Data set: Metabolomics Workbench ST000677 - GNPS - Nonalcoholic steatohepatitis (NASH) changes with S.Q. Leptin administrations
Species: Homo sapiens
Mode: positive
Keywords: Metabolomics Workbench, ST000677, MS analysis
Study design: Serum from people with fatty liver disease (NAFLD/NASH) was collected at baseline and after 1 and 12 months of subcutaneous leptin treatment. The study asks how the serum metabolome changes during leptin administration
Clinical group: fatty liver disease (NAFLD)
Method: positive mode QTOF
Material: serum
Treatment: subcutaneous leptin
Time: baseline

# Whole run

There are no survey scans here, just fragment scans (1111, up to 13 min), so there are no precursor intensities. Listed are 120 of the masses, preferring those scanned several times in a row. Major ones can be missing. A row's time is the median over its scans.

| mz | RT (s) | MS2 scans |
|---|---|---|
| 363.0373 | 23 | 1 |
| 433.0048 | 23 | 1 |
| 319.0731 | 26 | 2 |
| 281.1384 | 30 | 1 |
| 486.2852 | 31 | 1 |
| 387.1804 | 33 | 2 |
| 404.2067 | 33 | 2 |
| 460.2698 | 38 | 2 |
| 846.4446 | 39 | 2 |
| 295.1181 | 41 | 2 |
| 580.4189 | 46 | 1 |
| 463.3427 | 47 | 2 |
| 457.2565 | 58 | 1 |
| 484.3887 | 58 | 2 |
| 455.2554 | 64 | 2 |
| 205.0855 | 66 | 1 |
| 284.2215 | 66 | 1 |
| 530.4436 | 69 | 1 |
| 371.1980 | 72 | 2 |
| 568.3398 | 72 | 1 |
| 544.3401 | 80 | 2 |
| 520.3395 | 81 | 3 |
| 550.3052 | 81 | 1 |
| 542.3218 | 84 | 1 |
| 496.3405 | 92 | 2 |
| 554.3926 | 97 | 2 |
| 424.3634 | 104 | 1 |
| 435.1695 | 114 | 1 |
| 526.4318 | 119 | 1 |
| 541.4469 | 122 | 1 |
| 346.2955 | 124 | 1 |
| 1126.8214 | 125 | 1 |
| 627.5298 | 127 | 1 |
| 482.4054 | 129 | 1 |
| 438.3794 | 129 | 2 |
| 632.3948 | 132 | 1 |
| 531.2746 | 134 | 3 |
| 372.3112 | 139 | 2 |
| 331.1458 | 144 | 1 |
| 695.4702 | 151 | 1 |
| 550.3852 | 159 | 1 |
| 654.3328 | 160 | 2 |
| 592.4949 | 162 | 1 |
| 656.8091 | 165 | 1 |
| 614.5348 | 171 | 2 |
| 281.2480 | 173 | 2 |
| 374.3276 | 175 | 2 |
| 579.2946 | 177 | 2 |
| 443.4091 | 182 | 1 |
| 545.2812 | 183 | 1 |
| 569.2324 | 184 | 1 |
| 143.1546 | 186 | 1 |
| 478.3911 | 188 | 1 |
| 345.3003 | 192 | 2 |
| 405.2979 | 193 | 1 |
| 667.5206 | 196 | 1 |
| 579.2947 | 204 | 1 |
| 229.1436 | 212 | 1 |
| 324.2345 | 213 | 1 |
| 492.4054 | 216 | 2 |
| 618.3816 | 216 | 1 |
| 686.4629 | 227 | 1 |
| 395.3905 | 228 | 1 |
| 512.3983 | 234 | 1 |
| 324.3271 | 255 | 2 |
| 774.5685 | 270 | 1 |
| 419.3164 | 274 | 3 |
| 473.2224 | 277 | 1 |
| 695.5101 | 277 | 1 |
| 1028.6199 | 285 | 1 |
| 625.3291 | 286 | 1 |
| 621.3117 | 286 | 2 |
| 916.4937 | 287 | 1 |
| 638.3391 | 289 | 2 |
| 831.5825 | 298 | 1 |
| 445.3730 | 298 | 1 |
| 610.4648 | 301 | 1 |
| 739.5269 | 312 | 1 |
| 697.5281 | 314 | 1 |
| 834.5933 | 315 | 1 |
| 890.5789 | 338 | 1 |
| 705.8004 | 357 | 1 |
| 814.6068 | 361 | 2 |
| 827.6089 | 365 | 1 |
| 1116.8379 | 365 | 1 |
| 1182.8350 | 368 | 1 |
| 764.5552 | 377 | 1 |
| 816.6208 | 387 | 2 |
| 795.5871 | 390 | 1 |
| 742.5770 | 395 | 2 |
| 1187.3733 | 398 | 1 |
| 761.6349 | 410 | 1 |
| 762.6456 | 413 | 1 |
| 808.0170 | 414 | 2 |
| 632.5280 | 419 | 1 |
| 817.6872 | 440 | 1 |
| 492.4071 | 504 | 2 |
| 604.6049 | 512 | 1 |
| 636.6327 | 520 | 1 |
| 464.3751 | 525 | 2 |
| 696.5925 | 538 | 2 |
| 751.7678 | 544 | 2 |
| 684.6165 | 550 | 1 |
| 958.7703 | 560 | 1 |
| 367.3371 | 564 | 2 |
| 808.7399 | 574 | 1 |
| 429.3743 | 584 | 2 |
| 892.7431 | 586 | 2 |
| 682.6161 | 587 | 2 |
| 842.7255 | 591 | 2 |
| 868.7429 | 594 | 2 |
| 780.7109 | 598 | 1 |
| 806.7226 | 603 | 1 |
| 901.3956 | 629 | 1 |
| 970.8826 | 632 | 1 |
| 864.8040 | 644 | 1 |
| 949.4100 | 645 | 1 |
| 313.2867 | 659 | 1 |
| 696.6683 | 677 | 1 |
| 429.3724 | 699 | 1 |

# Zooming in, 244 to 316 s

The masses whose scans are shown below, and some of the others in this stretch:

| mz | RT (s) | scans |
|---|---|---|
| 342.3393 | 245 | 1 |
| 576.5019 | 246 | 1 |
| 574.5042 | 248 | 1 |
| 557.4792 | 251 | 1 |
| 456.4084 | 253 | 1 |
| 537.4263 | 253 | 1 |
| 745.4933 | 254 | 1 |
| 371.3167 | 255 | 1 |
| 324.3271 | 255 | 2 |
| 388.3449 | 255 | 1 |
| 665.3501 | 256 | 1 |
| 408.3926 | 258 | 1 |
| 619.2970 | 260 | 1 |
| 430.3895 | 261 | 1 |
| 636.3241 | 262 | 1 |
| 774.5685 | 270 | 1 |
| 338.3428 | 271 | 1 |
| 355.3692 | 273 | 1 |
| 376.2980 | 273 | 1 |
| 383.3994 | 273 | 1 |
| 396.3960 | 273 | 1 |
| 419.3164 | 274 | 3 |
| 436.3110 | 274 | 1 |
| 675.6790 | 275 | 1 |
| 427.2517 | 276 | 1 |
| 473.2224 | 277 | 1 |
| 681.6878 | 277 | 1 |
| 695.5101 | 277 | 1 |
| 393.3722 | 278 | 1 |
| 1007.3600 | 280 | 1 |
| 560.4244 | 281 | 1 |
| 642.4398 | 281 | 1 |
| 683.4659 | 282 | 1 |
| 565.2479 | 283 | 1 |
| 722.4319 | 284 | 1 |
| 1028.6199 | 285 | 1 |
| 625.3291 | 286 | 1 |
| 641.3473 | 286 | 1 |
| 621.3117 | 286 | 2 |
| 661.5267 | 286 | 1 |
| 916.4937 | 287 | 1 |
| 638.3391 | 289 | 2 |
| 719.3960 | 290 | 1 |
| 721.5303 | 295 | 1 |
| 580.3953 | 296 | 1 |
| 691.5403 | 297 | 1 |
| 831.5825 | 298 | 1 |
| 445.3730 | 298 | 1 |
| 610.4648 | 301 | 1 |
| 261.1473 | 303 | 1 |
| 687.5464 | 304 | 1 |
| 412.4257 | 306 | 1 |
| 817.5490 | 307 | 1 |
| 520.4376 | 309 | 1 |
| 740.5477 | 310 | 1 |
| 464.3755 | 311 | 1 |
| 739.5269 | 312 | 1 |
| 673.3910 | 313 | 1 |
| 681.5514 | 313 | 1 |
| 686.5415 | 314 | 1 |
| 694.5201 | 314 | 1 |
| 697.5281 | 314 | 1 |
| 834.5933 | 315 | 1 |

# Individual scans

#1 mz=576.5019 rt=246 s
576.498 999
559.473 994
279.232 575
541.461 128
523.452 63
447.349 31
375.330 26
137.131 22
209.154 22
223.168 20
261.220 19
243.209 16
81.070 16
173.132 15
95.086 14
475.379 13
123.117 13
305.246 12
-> Ion C36H66NO4+, likely [M+NH4]+ of C36H62O4; structure open. (p = 0.98)

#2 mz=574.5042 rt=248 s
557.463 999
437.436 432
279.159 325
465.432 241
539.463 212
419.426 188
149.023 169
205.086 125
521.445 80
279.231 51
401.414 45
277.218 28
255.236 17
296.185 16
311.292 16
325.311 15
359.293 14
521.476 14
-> Mass differences fit H2O + NH3 to 539.463. Ranked ion formulas (unconfirmed): C33H68NO6+, score 0.61. The first would be C33H64O6 as [M+NH4]+. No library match.

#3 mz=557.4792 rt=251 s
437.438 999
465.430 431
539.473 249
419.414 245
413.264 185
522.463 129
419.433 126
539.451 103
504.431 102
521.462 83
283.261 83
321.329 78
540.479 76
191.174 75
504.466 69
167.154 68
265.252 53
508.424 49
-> Ion formula probably C33H65O6+. (p = 0.52)

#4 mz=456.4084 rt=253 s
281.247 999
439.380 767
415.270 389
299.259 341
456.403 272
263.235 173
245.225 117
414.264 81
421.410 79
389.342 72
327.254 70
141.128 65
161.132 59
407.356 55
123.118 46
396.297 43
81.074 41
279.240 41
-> Ion C27H54NO4+, likely [M+NH4]+ of C27H50O4; structure open. (p = 0.92)

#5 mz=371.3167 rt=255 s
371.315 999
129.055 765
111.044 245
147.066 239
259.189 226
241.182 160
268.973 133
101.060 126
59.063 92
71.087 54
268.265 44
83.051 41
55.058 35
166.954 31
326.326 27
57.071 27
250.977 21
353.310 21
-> Ion C22H43O4+, likely [M+H]+ of C22H42O4; structure open. (p = 0.98)

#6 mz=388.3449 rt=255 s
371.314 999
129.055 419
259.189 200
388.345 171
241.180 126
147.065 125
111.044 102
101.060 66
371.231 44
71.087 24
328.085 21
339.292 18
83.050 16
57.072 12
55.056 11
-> Appears at about the same time as scan 5, and the two masses fit one molecule, C22H42O4, as [M+H]+ there and [M+NH4]+ here. Likely Di(2-ethylhexyl) adipate, CCCCC(CC)COC(=O)CCCCC(=O)OCC(CC)CCCC (C22H42O4, [M+NH4]+). (p = 0.85).
Ranked candidates for C22H42O4 [M+NH4]+:
  Di(2-ethylhexyl) adipate, CCCCC(CC)COC(=O)CCCCC(=O)OCC(CC)CCCC: 85%
  Dioctyl adipate, CCCCCCCCOC(=O)CCCCC(=O)OCCCCCCCC: 7%
  not listed: 8%

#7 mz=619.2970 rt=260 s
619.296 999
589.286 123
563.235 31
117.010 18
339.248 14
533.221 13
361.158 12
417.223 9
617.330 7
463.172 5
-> Mass differences fit CH2O to 589.286, C4H8 to 563.235. Formula: undetermined. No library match.

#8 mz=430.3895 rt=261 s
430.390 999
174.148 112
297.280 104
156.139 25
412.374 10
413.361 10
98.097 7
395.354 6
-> The ion is C25H52NO4+. (p = 1.00) Likely class: Fatty Acyls.

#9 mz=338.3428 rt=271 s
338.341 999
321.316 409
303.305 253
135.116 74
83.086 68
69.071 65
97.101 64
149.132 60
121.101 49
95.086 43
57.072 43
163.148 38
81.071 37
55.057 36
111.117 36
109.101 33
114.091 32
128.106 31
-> C22H43NO, seen as [M+H]+: FA 22:1 amide.

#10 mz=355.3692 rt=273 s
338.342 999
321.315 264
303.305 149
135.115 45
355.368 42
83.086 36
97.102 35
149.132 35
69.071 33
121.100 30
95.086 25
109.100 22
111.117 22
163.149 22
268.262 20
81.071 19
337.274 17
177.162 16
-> Appears at about the same time as scan 9, and together they fit one molecule, C22H43NO, as [M+H]+ there and [M+NH4]+ here. So this ion is probably C22H47N2O+.

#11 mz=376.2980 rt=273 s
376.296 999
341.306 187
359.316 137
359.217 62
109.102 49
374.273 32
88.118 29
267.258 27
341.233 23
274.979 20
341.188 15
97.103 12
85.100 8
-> Elutes with scan 9, and the two masses fit one molecule, C22H43NO, as [M+H]+ there and [M+K]+ here. The ion is then C22H43KNO+.

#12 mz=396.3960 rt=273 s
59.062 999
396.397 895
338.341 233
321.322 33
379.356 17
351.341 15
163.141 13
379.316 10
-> Ion formula probably C24H50N3O+. This ion alone may not settle the call.

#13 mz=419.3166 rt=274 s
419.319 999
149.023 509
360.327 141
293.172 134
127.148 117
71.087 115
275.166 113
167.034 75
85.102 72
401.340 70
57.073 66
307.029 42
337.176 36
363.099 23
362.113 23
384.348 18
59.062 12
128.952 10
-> Ion formula probably C26H43O4+. The call may need more than this one scan. (p = 0.69)

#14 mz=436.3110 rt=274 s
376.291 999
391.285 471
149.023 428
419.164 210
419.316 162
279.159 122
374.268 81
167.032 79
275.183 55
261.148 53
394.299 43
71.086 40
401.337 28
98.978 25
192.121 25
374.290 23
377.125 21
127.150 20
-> Mass differences fit CH3NO to 391.285, C2H4O2 to 376.291. Ranked ion formulas (unconfirmed): C22H46NO5S+, score 0.32. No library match.

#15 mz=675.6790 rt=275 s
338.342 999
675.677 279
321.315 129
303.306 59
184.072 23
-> Appears at about the same time as scan 9, and together they fit one molecule, C22H43NO, as [M+H]+ there and [2M+H]+ here. That would make the ion C44H87N2O2+.

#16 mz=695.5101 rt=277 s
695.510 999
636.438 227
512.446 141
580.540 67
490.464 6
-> [M+Na]+ of SM 32:2;O2, C37H73N2O6P. (p = 0.96)

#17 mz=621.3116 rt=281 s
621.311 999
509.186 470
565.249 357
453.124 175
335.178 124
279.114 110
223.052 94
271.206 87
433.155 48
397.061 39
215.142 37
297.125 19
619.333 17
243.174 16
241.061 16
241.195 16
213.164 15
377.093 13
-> Ion C33H51O7P2+, likely [M+H]+ of C33H50O7P2; structure open. (p = 0.95)

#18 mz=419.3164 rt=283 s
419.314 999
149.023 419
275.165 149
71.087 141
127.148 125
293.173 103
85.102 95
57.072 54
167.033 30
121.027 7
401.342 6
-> [M+H]+ of C26H42O4; probably Diisononyl phthalate, CC(C)CCCCCCOC(=O)c1ccccc1C(=O)OCCCCCCC(C)C or a near isomer. (p = 0.76)

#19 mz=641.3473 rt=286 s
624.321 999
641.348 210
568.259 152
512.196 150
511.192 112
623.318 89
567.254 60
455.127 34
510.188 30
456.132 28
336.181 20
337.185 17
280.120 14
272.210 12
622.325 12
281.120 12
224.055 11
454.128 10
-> Mass differences fit NH3 to 624.321. Ranked ion formulas (unconfirmed): C41H45N4O3+, score 0.17. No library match.

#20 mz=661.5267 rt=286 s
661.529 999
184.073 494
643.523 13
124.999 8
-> Ion C36H74N2O6P+, likely [M+H]+ of C36H73N2O6P; structure open. (p = 0.99)

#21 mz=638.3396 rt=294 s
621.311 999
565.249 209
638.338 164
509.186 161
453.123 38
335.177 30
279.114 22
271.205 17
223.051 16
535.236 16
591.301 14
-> This mass peaks at the same time as that of scan 17, and together they fit one molecule, C33H50O7P2, as [M+H]+ there and [M+NH4]+ here. That would make the ion C33H54NO7P2+.
Ranked candidates for C33H50O7P2 [M+NH4]+:
  CC(C)(C)c1ccc(OP2OCC3(CO2)COP(=O)(Oc2ccc(C(C)(C)C)cc2C(C)(C)C)OC3)c(C(C)(C)C)c1: 39%
  not listed: 61%

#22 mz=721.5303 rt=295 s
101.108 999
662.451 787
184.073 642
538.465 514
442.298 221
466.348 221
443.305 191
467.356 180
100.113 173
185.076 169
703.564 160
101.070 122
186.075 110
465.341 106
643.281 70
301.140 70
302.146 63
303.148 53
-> Mass differences fit C3H9N to 662.451. Low-mass fragments fit 101.108 C5H13N2+, 101.070 C4H9N2O+, 100.113 C6H14N+. Formula: undetermined. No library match.

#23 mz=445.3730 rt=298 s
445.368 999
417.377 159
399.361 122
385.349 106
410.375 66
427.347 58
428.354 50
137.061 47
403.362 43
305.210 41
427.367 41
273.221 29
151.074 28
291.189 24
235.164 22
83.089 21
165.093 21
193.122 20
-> Mass differences fit CO to 417.377, C2H2O to 403.362, C2H4O2 to 385.349. Formula: undetermined. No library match.

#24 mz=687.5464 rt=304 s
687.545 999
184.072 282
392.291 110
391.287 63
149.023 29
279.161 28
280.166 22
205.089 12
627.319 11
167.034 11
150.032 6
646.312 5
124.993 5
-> Level 3: SM 33:2;O2 | C38H75N2O6P | [M+H]+.

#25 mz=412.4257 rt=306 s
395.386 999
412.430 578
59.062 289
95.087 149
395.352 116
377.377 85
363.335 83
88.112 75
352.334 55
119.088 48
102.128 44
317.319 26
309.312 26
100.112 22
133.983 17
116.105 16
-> Low-mass fragments fit 95.087 C7H11+, 88.112 C5H14N+. Formula: undetermined. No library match.

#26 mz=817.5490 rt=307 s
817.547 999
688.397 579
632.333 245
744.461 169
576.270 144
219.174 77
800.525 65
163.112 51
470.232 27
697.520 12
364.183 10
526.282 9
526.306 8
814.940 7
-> Ion formula probably C48H73N4O7+. This scan alone may not settle the call. (p = 0.62)

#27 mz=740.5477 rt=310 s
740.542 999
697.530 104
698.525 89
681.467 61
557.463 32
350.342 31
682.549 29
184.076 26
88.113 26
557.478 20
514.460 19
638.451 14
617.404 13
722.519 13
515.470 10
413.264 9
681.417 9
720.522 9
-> Mass differences fit C3H9N to 681.467. Low-mass fragments fit 88.113 C5H14N+. Formula: undetermined. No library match.

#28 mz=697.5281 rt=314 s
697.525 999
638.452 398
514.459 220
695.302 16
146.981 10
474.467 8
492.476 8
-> [M+Na]+ of SM 32:1;O2, C37H75N2O6P. (p = 0.96)

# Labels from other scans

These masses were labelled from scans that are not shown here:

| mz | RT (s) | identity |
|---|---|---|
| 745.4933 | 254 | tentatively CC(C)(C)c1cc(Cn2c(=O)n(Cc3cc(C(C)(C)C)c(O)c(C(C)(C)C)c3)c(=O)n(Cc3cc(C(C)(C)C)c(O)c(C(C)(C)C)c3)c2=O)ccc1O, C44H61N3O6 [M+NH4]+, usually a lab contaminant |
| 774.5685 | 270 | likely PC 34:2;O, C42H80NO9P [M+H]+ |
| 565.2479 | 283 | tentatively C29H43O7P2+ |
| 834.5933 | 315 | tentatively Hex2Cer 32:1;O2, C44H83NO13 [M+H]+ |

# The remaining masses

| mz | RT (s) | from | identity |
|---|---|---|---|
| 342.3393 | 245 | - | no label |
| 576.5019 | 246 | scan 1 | probably C36H62O4 [M+NH4]+ |
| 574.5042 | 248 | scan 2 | no label |
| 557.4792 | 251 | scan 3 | tentatively C33H65O6+ |
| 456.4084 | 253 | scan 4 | probably C27H50O4 [M+NH4]+ |
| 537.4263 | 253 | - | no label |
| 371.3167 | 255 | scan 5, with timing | probably [M+H]+ of the molecule that gives 388.3449 (likely Di(2-ethylhexyl) adipate), usually a lab contaminant |
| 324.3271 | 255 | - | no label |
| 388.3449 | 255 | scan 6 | likely Di(2-ethylhexyl) adipate, C22H42O4 [M+NH4]+, usually a lab contaminant |
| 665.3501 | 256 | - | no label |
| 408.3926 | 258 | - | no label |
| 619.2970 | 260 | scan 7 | no label |
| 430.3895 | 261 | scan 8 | C25H52NO4+ |
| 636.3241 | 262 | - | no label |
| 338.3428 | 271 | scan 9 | putatively FA 22:1 amide, C22H43NO [M+H]+, usually a lab contaminant |
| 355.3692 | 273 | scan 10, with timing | probably [M+NH4]+ of the molecule that gives 338.3428 (putatively FA 22:1 amide), usually a lab contaminant |
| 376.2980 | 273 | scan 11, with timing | probably [M+K]+ of the molecule that gives 338.3428 (putatively FA 22:1 amide), usually a lab contaminant |
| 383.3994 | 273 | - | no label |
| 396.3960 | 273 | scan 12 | tentatively C24H50N3O+ |
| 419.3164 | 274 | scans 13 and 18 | likely Diisononyl phthalate or an isomer, C26H42O4 [M+H]+, usually a lab contaminant |
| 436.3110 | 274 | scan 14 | no label |
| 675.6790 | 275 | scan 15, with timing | probably [2M+H]+ of the molecule that gives 338.3428 (putatively FA 22:1 amide), usually a lab contaminant |
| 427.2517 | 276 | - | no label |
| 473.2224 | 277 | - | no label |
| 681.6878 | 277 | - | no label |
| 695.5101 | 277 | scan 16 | SM 32:2;O2, C37H73N2O6P [M+Na]+ |
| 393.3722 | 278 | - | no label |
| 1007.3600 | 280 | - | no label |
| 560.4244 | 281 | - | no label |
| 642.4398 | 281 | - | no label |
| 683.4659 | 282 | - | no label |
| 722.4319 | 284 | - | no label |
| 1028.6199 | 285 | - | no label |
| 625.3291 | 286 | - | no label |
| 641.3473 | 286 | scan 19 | no label |
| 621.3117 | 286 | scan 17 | probably C33H50O7P2 [M+H]+ |
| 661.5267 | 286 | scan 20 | probably C36H73N2O6P [M+H]+ |
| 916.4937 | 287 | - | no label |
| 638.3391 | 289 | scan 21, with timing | probably [M+NH4]+ of the molecule that gives 621.3117 (C33H50O7P2) |
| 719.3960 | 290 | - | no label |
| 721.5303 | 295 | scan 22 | no label |
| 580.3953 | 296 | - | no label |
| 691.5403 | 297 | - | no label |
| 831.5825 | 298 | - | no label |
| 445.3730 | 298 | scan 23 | no label |
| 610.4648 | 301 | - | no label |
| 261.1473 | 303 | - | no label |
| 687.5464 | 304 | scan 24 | SM 33:2;O2, C38H75N2O6P [M+H]+ |
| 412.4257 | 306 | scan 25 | no label |
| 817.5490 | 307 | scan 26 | tentatively C48H73N4O7+ |
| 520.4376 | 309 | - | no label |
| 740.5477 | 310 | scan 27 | no label |
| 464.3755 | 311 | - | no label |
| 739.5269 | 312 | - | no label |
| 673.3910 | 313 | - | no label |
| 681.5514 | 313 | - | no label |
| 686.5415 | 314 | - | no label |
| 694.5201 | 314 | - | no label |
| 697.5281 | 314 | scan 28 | SM 32:1;O2, C37H75N2O6P [M+Na]+ |

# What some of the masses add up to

- At 255 s, 2 masses probably come from one molecule, likely Di(2-ethylhexyl) adipate (C22H42O4), usually a lab contaminant: 388.3449 [M+NH4]+ and 371.3167 [M+H]+.
- At 271 s, 4 masses probably come from one molecule, putatively FA 22:1 amide (C22H43NO), usually a lab contaminant: 338.3428 [M+H]+, 355.3692 [M+NH4]+, 376.2980 [M+K]+ and 675.6790 [2M+H]+.
- At 286 s, 2 masses probably come from one molecule, C33H50O7P2: 621.3117 [M+H]+ and 638.3391 [M+NH4]+.